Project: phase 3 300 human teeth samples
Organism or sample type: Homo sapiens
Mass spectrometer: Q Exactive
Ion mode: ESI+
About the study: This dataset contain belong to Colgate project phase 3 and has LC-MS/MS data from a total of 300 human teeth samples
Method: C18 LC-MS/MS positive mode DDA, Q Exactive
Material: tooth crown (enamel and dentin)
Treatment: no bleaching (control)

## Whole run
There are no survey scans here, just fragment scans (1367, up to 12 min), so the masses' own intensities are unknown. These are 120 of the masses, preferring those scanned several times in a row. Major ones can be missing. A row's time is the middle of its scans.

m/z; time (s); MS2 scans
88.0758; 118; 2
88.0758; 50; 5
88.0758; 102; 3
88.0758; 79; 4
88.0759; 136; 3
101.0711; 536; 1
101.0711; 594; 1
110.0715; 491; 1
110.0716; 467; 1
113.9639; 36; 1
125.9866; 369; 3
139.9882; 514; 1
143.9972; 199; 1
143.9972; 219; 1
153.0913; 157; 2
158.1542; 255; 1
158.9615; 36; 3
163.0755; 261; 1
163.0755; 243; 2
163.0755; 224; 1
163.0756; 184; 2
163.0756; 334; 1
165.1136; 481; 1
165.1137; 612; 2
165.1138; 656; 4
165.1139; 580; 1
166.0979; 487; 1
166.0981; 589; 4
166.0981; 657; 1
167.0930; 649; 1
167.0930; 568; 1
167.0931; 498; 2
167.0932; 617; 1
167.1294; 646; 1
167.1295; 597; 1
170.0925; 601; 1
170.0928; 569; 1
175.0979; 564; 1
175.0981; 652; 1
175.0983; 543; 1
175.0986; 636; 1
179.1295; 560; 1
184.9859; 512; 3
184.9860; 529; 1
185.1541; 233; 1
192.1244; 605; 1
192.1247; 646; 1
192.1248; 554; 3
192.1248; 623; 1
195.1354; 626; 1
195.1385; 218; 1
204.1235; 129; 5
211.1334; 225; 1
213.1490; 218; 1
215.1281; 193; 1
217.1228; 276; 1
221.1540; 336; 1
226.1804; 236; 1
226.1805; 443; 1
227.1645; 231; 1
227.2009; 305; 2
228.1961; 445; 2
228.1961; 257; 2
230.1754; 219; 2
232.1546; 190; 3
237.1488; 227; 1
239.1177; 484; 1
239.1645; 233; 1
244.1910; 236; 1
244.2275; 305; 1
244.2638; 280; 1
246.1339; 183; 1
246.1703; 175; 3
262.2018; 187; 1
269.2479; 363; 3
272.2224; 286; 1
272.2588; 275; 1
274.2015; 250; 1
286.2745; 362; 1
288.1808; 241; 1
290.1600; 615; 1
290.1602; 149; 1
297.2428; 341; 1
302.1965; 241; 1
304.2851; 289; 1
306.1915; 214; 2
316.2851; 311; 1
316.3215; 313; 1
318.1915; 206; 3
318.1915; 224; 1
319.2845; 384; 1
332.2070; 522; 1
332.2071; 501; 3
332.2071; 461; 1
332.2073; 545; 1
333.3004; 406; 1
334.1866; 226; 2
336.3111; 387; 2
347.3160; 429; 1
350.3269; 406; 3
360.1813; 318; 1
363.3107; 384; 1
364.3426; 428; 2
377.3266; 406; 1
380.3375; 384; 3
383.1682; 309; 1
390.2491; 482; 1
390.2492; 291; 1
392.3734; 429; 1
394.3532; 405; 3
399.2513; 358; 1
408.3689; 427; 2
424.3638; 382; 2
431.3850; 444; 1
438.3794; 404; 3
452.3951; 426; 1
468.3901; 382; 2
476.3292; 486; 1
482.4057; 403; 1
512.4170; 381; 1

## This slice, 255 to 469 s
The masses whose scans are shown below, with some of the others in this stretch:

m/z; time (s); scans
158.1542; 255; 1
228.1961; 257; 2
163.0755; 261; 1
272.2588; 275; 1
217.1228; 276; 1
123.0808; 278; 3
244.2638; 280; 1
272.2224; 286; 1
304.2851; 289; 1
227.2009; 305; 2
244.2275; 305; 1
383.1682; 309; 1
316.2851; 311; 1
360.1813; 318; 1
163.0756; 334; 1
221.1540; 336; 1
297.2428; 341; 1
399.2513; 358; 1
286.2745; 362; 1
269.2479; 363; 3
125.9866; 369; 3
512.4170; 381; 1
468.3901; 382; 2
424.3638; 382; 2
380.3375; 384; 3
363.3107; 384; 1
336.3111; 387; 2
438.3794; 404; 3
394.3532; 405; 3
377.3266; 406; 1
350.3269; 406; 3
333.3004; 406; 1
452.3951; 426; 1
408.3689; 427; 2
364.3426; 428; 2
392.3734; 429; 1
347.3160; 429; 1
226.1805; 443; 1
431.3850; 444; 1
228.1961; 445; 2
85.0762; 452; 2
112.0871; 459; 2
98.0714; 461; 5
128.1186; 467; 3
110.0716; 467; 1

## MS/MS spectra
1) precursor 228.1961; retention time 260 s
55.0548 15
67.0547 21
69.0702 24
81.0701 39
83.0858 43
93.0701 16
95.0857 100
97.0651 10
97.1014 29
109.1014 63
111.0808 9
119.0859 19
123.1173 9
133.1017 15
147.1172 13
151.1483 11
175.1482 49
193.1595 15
Composition C13H26NO2+; not identified further. Confidence 1.00. Class: Fatty Acyls.
Assigned peaks:
- m/z 193.1595 C13H21O+ (loss of H2O + NH3)
- m/z 175.1482 C13H19+ (loss of 2 H2O + NH3)
- m/z 151.1483 C11H19+ (loss of C2H7NO2)
- m/z 147.1172 C11H15+
- m/z 133.1017 C10H13+
- m/z 123.1173 C9H15+ (loss of C4H11NO2)
- m/z 119.0859 C9H11+
- m/z 111.0808 C7H11O+ (loss of C6H15NO)
- m/z 109.1014 C8H13+ (loss of C5H13NO2)
- m/z 97.1014 C7H13+ (loss of C6H13NO2)
- m/z 97.0651 C6H9O+ (loss of C7H17NO)
- m/z 95.0857 C7H11+ (loss of C6H15NO2)
- m/z 93.0701 C7H9+
- m/z 83.0858 C6H11+ (loss of C7H15NO2)
- m/z 81.0701 C6H9+ (loss of C7H17NO2)
- m/z 69.0702 C5H9+ (loss of C8H17NO2)
- m/z 67.0547 C5H7+ (loss of C8H19NO2)
- m/z 55.0548 C4H7+ (loss of C9H19NO2)

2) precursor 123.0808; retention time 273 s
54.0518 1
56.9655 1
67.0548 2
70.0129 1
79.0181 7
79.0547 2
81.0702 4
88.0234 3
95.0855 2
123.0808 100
C8H11O+; most likely C8H10O as [M+H]+. No structure assigned. Confidence 0.95.
Assigned peaks:
- m/z 123.0808 precursor
- m/z 95.0855 C7H11+ (loss of CO)
- m/z 81.0702 C6H9+ (loss of C2H2O)
- m/z 79.0547 C6H7+ (loss of C2H4O)
- m/z 79.0181 C5H3O+ (loss of C3H8)
- m/z 67.0548 C5H7+ (loss of C3H4O)

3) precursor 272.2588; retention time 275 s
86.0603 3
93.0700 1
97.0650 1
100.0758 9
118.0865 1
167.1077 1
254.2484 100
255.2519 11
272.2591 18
C16H34NO2+; most likely C16H33NO2 as [M+H]+. No structure assigned. Confidence 0.81.
Structure candidates for C16H33NO2 [M+H]+, most likely first:
- CCCCCCCCCCCCN1CCOC(O)C1 (in silico), p=11%
- not listed, p=89%
Assigned peaks:
- m/z 272.2591 precursor
- m/z 254.2484 C16H32NO+ (loss of H2O)
- m/z 100.0758 C5H10NO+ (loss of C11H24O)

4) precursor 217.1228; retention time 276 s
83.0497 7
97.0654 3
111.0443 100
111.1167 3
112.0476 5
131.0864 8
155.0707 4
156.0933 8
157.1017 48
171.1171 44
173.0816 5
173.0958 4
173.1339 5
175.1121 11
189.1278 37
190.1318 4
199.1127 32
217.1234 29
Composition C14H17O2+; not identified further. Confidence 1.00.
Assigned peaks:
- m/z 217.1234 precursor
- m/z 199.1127 C14H15O+ (loss of H2O)
- m/z 189.1278 C13H17O+ (loss of CO)
- m/z 175.1121 C12H15O+ (loss of C2H2O)
- m/z 173.1339 C13H17+ (loss of CO2)
- m/z 173.0958 C12H13O+ (loss of C2H4O)
- m/z 171.1171 C13H15+ (loss of CH2O2)
- m/z 157.1017 C12H13+ (loss of C2H4O2)
- m/z 131.0864 C10H11+ (loss of C4H6O2)
- m/z 111.0443 C6H7O2+ (loss of C8H10)
- m/z 83.0497 C5H7O+ (loss of C9H10O)

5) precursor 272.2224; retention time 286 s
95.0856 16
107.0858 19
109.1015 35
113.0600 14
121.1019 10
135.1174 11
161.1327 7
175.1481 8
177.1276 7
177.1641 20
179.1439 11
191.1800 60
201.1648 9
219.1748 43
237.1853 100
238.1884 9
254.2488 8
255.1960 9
C15H30NO3+; most likely C15H26O3 as [M+NH4]+. No structure assigned. Confidence 0.98.
Assigned peaks:
- m/z 255.1960 C15H27O3+ (loss of NH3)
- m/z 237.1853 C15H25O2+ (loss of H2O + NH3)
- m/z 219.1748 C15H23O+ (loss of 2 H2O + NH3)
- m/z 201.1648 C15H21+
- m/z 191.1800 C14H23+
- m/z 179.1439 C12H19O+
- m/z 177.1641 C13H21+
- m/z 177.1276 C12H17O+
- m/z 175.1481 C13H19+
- m/z 161.1327 C12H17+
- m/z 135.1174 C10H15+
- m/z 121.1019 C9H13+
- m/z 113.0600 C6H9O2+ (loss of C9H21NO)
- m/z 109.1015 C8H13+ (loss of C7H17NO3)
- m/z 107.0858 C8H11+
- m/z 95.0856 C7H11+ (loss of C8H19NO3)

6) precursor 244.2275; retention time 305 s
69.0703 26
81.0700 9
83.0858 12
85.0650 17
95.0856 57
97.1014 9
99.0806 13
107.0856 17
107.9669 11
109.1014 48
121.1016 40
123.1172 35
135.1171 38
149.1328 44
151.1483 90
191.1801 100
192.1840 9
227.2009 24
Composition C14H30NO2+; not identified further. Confidence 1.00.
Assigned peaks:
- m/z 227.2009 C14H27O2+ (loss of NH3)
- m/z 191.1801 C14H23+ (loss of 2 H2O + NH3)
- m/z 151.1483 C11H19+
- m/z 149.1328 C11H17+
- m/z 123.1172 C9H15+
- m/z 121.1016 C9H13+
- m/z 109.1014 C8H13+
- m/z 107.0856 C8H11+
- m/z 99.0806 C6H11O+ (loss of C8H19NO)
- m/z 97.1014 C7H13+ (loss of C7H17NO2)
- m/z 95.0856 C7H11+
- m/z 85.0650 C5H9O+ (loss of C9H21NO)
- m/z 83.0858 C6H11+ (loss of C8H19NO2)
- m/z 81.0700 C6H9+
- m/z 69.0703 C5H9+ (loss of C9H21NO2)

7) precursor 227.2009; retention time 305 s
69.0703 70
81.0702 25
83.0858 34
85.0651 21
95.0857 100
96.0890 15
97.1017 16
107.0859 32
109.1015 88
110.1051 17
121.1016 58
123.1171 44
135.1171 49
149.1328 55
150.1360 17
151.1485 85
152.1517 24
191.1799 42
C14H27O2+; most likely C14H26O2 as [M+H]+. No structure assigned. Confidence 0.94.
Assigned peaks:
- m/z 191.1799 C14H23+ (loss of 2 H2O)
- m/z 151.1485 C11H19+ (loss of C3H8O2)
- m/z 149.1328 C11H17+
- m/z 123.1171 C9H15+ (loss of C5H12O2)
- m/z 121.1016 C9H13+
- m/z 109.1015 C8H13+ (loss of C6H14O2)
- m/z 107.0859 C8H11+
- m/z 97.1017 C7H13+ (loss of C7H14O2)
- m/z 95.0857 C7H11+ (loss of C7H16O2)
- m/z 85.0651 C5H9O+ (loss of C9H18O)
- m/z 83.0858 C6H11+ (loss of C8H16O2)
- m/z 81.0702 C6H9+ (loss of C8H18O2)
- m/z 69.0703 C5H9+ (loss of C9H18O2)

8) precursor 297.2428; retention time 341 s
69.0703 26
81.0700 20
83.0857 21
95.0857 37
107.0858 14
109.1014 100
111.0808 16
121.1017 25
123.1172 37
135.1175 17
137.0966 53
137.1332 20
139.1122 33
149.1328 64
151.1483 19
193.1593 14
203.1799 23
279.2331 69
Composition C18H33O3+; not identified further. Confidence 1.00.
Assigned peaks:
- m/z 279.2331 C18H31O2+ (loss of H2O)
- m/z 203.1799 C15H23+
- m/z 193.1593 C13H21O+ (loss of C5H12O2)
- m/z 151.1483 C11H19+ (loss of C7H14O3)
- m/z 149.1328 C11H17+ (loss of C7H16O3)
- m/z 139.1122 C9H15O+ (loss of C9H18O2)
- m/z 137.1332 C10H17+ (loss of C8H16O3)
- m/z 137.0966 C9H13O+ (loss of C9H20O2)
- m/z 135.1175 C10H15+ (loss of C8H18O3)
- m/z 123.1172 C9H15+ (loss of C9H18O3)
- m/z 121.1017 C9H13+ (loss of C9H20O3)
- m/z 111.0808 C7H11O+ (loss of C11H22O2)
- m/z 109.1014 C8H13+ (loss of C10H20O3)
- m/z 107.0858 C8H11+ (loss of C10H22O3)
- m/z 95.0857 C7H11+
- m/z 83.0857 C6H11+
- m/z 81.0700 C6H9+
- m/z 69.0703 C5H9+

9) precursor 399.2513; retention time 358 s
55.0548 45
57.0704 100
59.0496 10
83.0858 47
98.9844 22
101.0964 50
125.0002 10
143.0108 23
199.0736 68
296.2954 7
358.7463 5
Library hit: Tri(butoxyethyl)phosphate; C18H39O7P; [M+H]+; CCCCOCCOP(=O)(OCCOCCCC)OCCOCCCC. (Organic phosphoric acids and derivatives).
Assigned peaks:
- m/z 199.0736 C6H16O5P+
- m/z 143.0108 C2H8O5P+
- m/z 125.0002 C2H6O4P+
- m/z 101.0964 C6H13O+ from *CCOCCCC
- m/z 98.9844 H4O4P+
- m/z 83.0858 C6H11+
- m/z 59.0496 C3H7O+
- m/z 57.0704 C4H9+ from *CCCC
- m/z 55.0548 C4H7+

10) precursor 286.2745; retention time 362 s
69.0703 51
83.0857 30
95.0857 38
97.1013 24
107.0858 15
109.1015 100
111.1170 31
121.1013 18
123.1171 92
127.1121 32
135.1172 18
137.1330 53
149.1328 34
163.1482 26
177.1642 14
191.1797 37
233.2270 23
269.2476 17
Composition C17H36NO2+; not identified further. Confidence 1.00.
Assigned peaks:
- m/z 269.2476 C17H33O2+ (loss of NH3)
- m/z 233.2270 C17H29+ (loss of 2 H2O + NH3)
- m/z 191.1797 C14H23+
- m/z 149.1328 C11H17+
- m/z 137.1330 C10H17+
- m/z 135.1172 C10H15+
- m/z 127.1121 C8H15O+ (loss of C9H21NO)
- m/z 123.1171 C9H15+
- m/z 121.1013 C9H13+
- m/z 111.1170 C8H15+ (loss of C9H21NO2)
- m/z 109.1015 C8H13+
- m/z 107.0858 C8H11+
- m/z 97.1013 C7H13+ (loss of C10H23NO2)
- m/z 95.0857 C7H11+
- m/z 83.0857 C6H11+
- m/z 69.0703 C5H9+

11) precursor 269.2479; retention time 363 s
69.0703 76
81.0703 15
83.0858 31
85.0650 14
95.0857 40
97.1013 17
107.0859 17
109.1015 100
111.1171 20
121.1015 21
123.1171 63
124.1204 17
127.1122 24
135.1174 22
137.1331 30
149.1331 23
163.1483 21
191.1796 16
Composition C17H33O2+; not identified further. Confidence 1.00.
Assigned peaks:
- m/z 191.1796 C14H23+
- m/z 137.1331 C10H17+ (loss of C7H16O2)
- m/z 135.1174 C10H15+
- m/z 127.1122 C8H15O+ (loss of C9H18O)
- m/z 123.1171 C9H15+ (loss of C8H18O2)
- m/z 121.1015 C9H13+
- m/z 111.1171 C8H15+ (loss of C9H18O2)
- m/z 109.1015 C8H13+ (loss of C9H20O2)
- m/z 107.0859 C8H11+
- m/z 97.1013 C7H13+ (loss of C10H20O2)
- m/z 95.0857 C7H11+ (loss of C10H22O2)
- m/z 85.0650 C5H9O+ (loss of C12H24O)
- m/z 83.0858 C6H11+ (loss of C11H22O2)
- m/z 81.0703 C6H9+ (loss of C11H24O2)
- m/z 69.0703 C5H9+

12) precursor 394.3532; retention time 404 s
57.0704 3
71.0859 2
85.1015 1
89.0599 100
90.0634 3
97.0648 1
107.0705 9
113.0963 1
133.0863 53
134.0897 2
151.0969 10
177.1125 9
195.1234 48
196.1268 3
C21H48NO5+; most likely C21H44O5 as [M+NH4]+. No structure assigned. Confidence 0.98. Class: Organooxygen compounds.
Structure candidates for C21H44O5 [M+NH4]+, most likely first:
- 2-[2-[2-(2-tridecoxyethoxy)ethoxy]ethoxy]ethanol, CCCCCCCCCCCCCOCCOCCOCCOCCO, p=13%
- 2-[2-[2-(2-tridecan-7-yloxyethoxy)ethoxy]ethoxy]ethanol, CCCCCCC(CCCCCC)OCCOCCOCCOCCO, p=6%
- CCCCCCCCCCCC(C)OCCOCCOCCOCCO (in silico), p=4%
- not listed, p=77%
Assigned peaks:
- m/z 195.1234 C8H19O5+ (loss of C13H29N)
- m/z 151.0969 C6H15O4+
- m/z 107.0705 C4H11O3+

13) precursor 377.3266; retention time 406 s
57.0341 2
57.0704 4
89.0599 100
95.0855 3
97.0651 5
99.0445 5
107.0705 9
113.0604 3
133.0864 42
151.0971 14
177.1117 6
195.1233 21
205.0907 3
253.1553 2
Elutes with scan 12, and together they fit one molecule, C21H44O5, as [M+NH4]+ there and [M+H]+ here. Tentatively 2-[2-[2-(2-tridecoxyethoxy)ethoxy]ethoxy]ethanol, CCCCCCCCCCCCCOCCOCCOCCOCCO or a related isomer (C21H44O5, [M+H]+). Confidence 0.51. Class: Organooxygen compounds.
Structure candidates for C21H44O5 [M+H]+, most likely first:
- 2-[2-[2-(2-tridecoxyethoxy)ethoxy]ethoxy]ethanol, CCCCCCCCCCCCCOCCOCCOCCOCCO, p=42%
- not listed, p=58%
Assigned peaks:
- m/z 195.1233 C8H19O5+ (loss of C13H26)
- m/z 151.0971 C6H15O4+
- m/z 107.0705 C4H11O3+
- m/z 99.0445 C5H7O2+
- m/z 97.0651 C6H9O+

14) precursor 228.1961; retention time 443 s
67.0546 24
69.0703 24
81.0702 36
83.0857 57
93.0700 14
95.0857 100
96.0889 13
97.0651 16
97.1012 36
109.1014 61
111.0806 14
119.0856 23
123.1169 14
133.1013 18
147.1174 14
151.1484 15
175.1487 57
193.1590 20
Composition C13H26NO2+; not identified further. Confidence 1.00. Class: Fatty Acyls.
Assigned peaks:
- m/z 193.1590 C13H21O+ (loss of H2O + NH3)
- m/z 175.1487 C13H19+ (loss of 2 H2O + NH3)
- m/z 151.1484 C11H19+ (loss of C2H7NO2)
- m/z 147.1174 C11H15+
- m/z 133.1013 C10H13+
- m/z 123.1169 C9H15+ (loss of C4H11NO2)
- m/z 119.0856 C9H11+
- m/z 111.0806 C7H11O+ (loss of C6H15NO)
- m/z 109.1014 C8H13+ (loss of C5H13NO2)
- m/z 97.1012 C7H13+ (loss of C6H13NO2)
- m/z 97.0651 C6H9O+ (loss of C7H17NO)
- m/z 95.0857 C7H11+ (loss of C6H15NO2)
- m/z 93.0700 C7H9+
- m/z 83.0857 C6H11+ (loss of C7H15NO2)
- m/z 81.0702 C6H9+ (loss of C7H17NO2)
- m/z 69.0703 C5H9+ (loss of C8H17NO2)
- m/z 67.0546 C5H7+ (loss of C8H19NO2)

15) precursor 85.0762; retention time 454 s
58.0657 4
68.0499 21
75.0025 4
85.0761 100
C4H9N2+; most likely C4H8N2 as [M+H]+. No structure assigned. Confidence 0.92.
Structure candidates for C4H8N2 [M+H]+, most likely first:
- 2-methylprop-2-enimidamide, C=C(C)C(=N)N, p=8%
- buta-1,3-diene-1,1-diamine, C=CC=C(N)N, p=3%
- not listed, p=89%
Assigned peaks:
- m/z 85.0761 precursor
- m/z 68.0499 C4H6N+ (loss of NH3)
- m/z 58.0657 C3H8N+ (loss of HCN)

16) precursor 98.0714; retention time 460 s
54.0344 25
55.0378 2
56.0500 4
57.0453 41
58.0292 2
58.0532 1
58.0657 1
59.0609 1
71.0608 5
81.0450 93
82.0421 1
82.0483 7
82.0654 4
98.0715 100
Composition C4H8N3+; not identified further. Confidence 1.00.
Assigned peaks:
- m/z 98.0715 precursor
- m/z 81.0450 C4H5N2+ (loss of NH3)
- m/z 71.0608 C3H7N2+ (loss of HCN)
- m/z 57.0453 C2H5N2+ (loss of C2H3N)
- m/z 54.0344 C3H4N+ (loss of CH4N2)

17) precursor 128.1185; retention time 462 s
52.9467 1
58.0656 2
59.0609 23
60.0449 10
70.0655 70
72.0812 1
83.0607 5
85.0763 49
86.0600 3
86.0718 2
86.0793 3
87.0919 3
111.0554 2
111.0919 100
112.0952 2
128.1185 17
Composition C6H14N3+; not identified further. Confidence 1.00.
Structure candidates for C6H13N3 [M+H]+, most likely first:
- 2-(2-methyl-4,5-dihydroimidazol-1-yl)ethanamine, CC1=NCCN1CCN, p=10%
- not listed, p=90%
Assigned peaks:
- m/z 128.1185 precursor
- m/z 111.0919 C6H11N2+ (loss of NH3)
- m/z 85.0763 C4H9N2+ (loss of C2H5N)
- m/z 83.0607 C4H7N2+ (loss of C2H7N)
- m/z 70.0655 C4H8N+ (loss of C2H6N2)
- m/z 59.0609 C2H7N2+ (loss of C4H7N)

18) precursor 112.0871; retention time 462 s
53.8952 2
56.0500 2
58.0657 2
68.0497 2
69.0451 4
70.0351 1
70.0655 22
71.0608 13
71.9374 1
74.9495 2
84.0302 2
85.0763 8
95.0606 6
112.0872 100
Composition C5H10N3+; not identified further. Confidence 1.00.
Assigned peaks:
- m/z 112.0872 precursor
- m/z 95.0606 C5H7N2+ (loss of NH3)
- m/z 85.0763 C4H9N2+ (loss of HCN)
- m/z 71.0608 C3H7N2+ (loss of C2H3N)
- m/z 70.0655 C4H8N+ (loss of CH2N2)
- m/z 69.0451 C3H5N2+ (loss of C2H5N)
- m/z 68.0497 C4H6N+ (loss of CH4N2)
- m/z 58.0657 C3H8N+ (loss of C2H2N2)
- m/z 56.0500 C3H6N+ (loss of C2H4N2)

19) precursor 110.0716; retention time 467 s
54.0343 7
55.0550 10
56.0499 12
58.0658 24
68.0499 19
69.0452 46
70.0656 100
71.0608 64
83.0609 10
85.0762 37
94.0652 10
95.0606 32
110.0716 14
Composition C5H8N3+; not identified further. Confidence 1.00.
Assigned peaks:
- m/z 110.0716 precursor
- m/z 83.0609 C4H7N2+ (loss of HCN)
- m/z 71.0608 C3H7N2+ (loss of C2HN)
- m/z 70.0656 C4H8N+ (loss of CN2)
- m/z 69.0452 C3H5N2+ (loss of C2H3N)
- m/z 68.0499 C4H6N+ (loss of CH2N2)
- m/z 56.0499 C3H6N+ (loss of C2H2N2)
- m/z 55.0550 C4H7+ (loss of CHN3)
- m/z 54.0343 C3H4N+ (loss of C2H4N2)

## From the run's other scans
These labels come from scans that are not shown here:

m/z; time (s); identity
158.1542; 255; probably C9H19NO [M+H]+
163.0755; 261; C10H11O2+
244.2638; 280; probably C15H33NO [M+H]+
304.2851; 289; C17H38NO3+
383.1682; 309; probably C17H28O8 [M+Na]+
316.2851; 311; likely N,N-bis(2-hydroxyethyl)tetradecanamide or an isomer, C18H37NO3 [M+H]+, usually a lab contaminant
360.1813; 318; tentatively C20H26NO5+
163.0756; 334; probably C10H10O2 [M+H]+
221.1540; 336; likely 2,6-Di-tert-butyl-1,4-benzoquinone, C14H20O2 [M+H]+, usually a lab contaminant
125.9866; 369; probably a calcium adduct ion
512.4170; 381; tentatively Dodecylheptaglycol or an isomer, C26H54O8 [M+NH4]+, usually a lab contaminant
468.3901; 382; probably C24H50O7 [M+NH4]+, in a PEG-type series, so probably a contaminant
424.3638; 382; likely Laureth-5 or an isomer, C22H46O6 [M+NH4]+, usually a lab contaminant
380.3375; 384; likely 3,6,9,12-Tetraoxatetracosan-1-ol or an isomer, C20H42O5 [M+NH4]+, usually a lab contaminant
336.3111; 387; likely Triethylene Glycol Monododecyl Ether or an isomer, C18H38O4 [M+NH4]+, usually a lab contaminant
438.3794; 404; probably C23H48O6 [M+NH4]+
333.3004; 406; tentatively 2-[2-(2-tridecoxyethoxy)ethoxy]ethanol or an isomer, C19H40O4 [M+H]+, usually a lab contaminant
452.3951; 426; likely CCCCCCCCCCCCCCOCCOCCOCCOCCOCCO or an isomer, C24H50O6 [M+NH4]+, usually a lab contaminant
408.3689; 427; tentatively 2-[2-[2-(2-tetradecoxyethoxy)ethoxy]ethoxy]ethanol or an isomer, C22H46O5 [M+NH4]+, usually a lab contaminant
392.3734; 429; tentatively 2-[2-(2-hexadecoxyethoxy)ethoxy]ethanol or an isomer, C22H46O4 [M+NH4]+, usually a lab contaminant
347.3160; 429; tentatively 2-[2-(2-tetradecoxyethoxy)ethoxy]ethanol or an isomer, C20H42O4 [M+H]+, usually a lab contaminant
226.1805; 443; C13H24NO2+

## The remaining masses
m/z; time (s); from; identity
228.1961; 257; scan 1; C13H26NO2+
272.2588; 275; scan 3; probably C16H33NO2 [M+H]+
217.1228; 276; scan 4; C14H17O2+
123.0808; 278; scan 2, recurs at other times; probably C8H10O [M+H]+ (perhaps background, or a peak's tail)
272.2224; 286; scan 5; probably C15H26O3 [M+NH4]+
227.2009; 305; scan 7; probably C14H26O2 [M+H]+
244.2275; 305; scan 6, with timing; probably [M+NH4]+ of the molecule that gives 227.2009 (C14H26O2)
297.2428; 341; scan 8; C18H33O3+
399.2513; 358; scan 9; putatively Tri(butoxyethyl)phosphate, C18H39O7P [M+H]+, usually a lab contaminant
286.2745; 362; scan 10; C17H36NO2+
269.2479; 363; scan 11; C17H33O2+
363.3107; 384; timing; probably [M+H]+ of the molecule that gives 380.3375 (likely 3,6,9,12-Tetraoxatetracosan-1-ol or an isomer), usually a lab contaminant
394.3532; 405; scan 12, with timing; probably [M+NH4]+ of the molecule that gives 377.3266 (C21H44O5), usually a lab contaminant
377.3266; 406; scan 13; tentatively 2-[2-[2-(2-tridecoxyethoxy)ethoxy]ethoxy]ethanol or an isomer, C21H44O5 [M+H]+, usually a lab contaminant
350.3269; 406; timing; probably [M+NH4]+ of the molecule that gives 333.3004 (tentatively 2-[2-(2-tridecoxyethoxy)ethoxy]ethanol or an isomer), usually a lab contaminant
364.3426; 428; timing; probably [M+NH4]+ of the molecule that gives 347.3160 (tentatively 2-[2-(2-tetradecoxyethoxy)ethoxy]ethanol or an isomer), usually a lab contaminant
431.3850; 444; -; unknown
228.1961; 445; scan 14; C13H26NO2+
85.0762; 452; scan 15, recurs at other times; probably C4H8N2 [M+H]+ (perhaps background, or a peak's tail)
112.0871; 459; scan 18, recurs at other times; C5H10N3+ (perhaps background, or a peak's tail)
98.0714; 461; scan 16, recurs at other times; C4H8N3+ (perhaps background, or a peak's tail)
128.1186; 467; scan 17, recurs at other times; C6H14N3+ (perhaps background, or a peak's tail)
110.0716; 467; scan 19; C5H8N3+

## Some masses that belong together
- At 305 s, 2 masses probably come from one molecule, C14H26O2: 227.2009 [M+H]+ and 244.2275 [M+NH4]+.
- At 384 s, 2 masses probably come from one molecule, likely 3,6,9,12-Tetraoxatetracosan-1-ol or an isomer (C20H42O5), usually a lab contaminant: 380.3375 [M+NH4]+ and 363.3107 [M+H]+.
- At 406 s, 2 masses probably come from one molecule, tentatively 2-[2-[2-(2-tridecoxyethoxy)ethoxy]ethoxy]ethanol or an isomer (C21H44O5), usually a lab contaminant: 377.3266 [M+H]+ and 394.3532 [M+NH4]+.
- At 406 s, 2 masses probably come from one molecule, tentatively 2-[2-(2-tridecoxyethoxy)ethoxy]ethanol or an isomer (C19H40O4), usually a lab contaminant: 333.3004 [M+H]+ and 350.3269 [M+NH4]+.
- At 429 s, 2 masses probably come from one molecule, tentatively 2-[2-(2-tetradecoxyethoxy)ethoxy]ethanol or an isomer (C20H42O4), usually a lab contaminant: 347.3160 [M+H]+ and 364.3426 [M+NH4]+.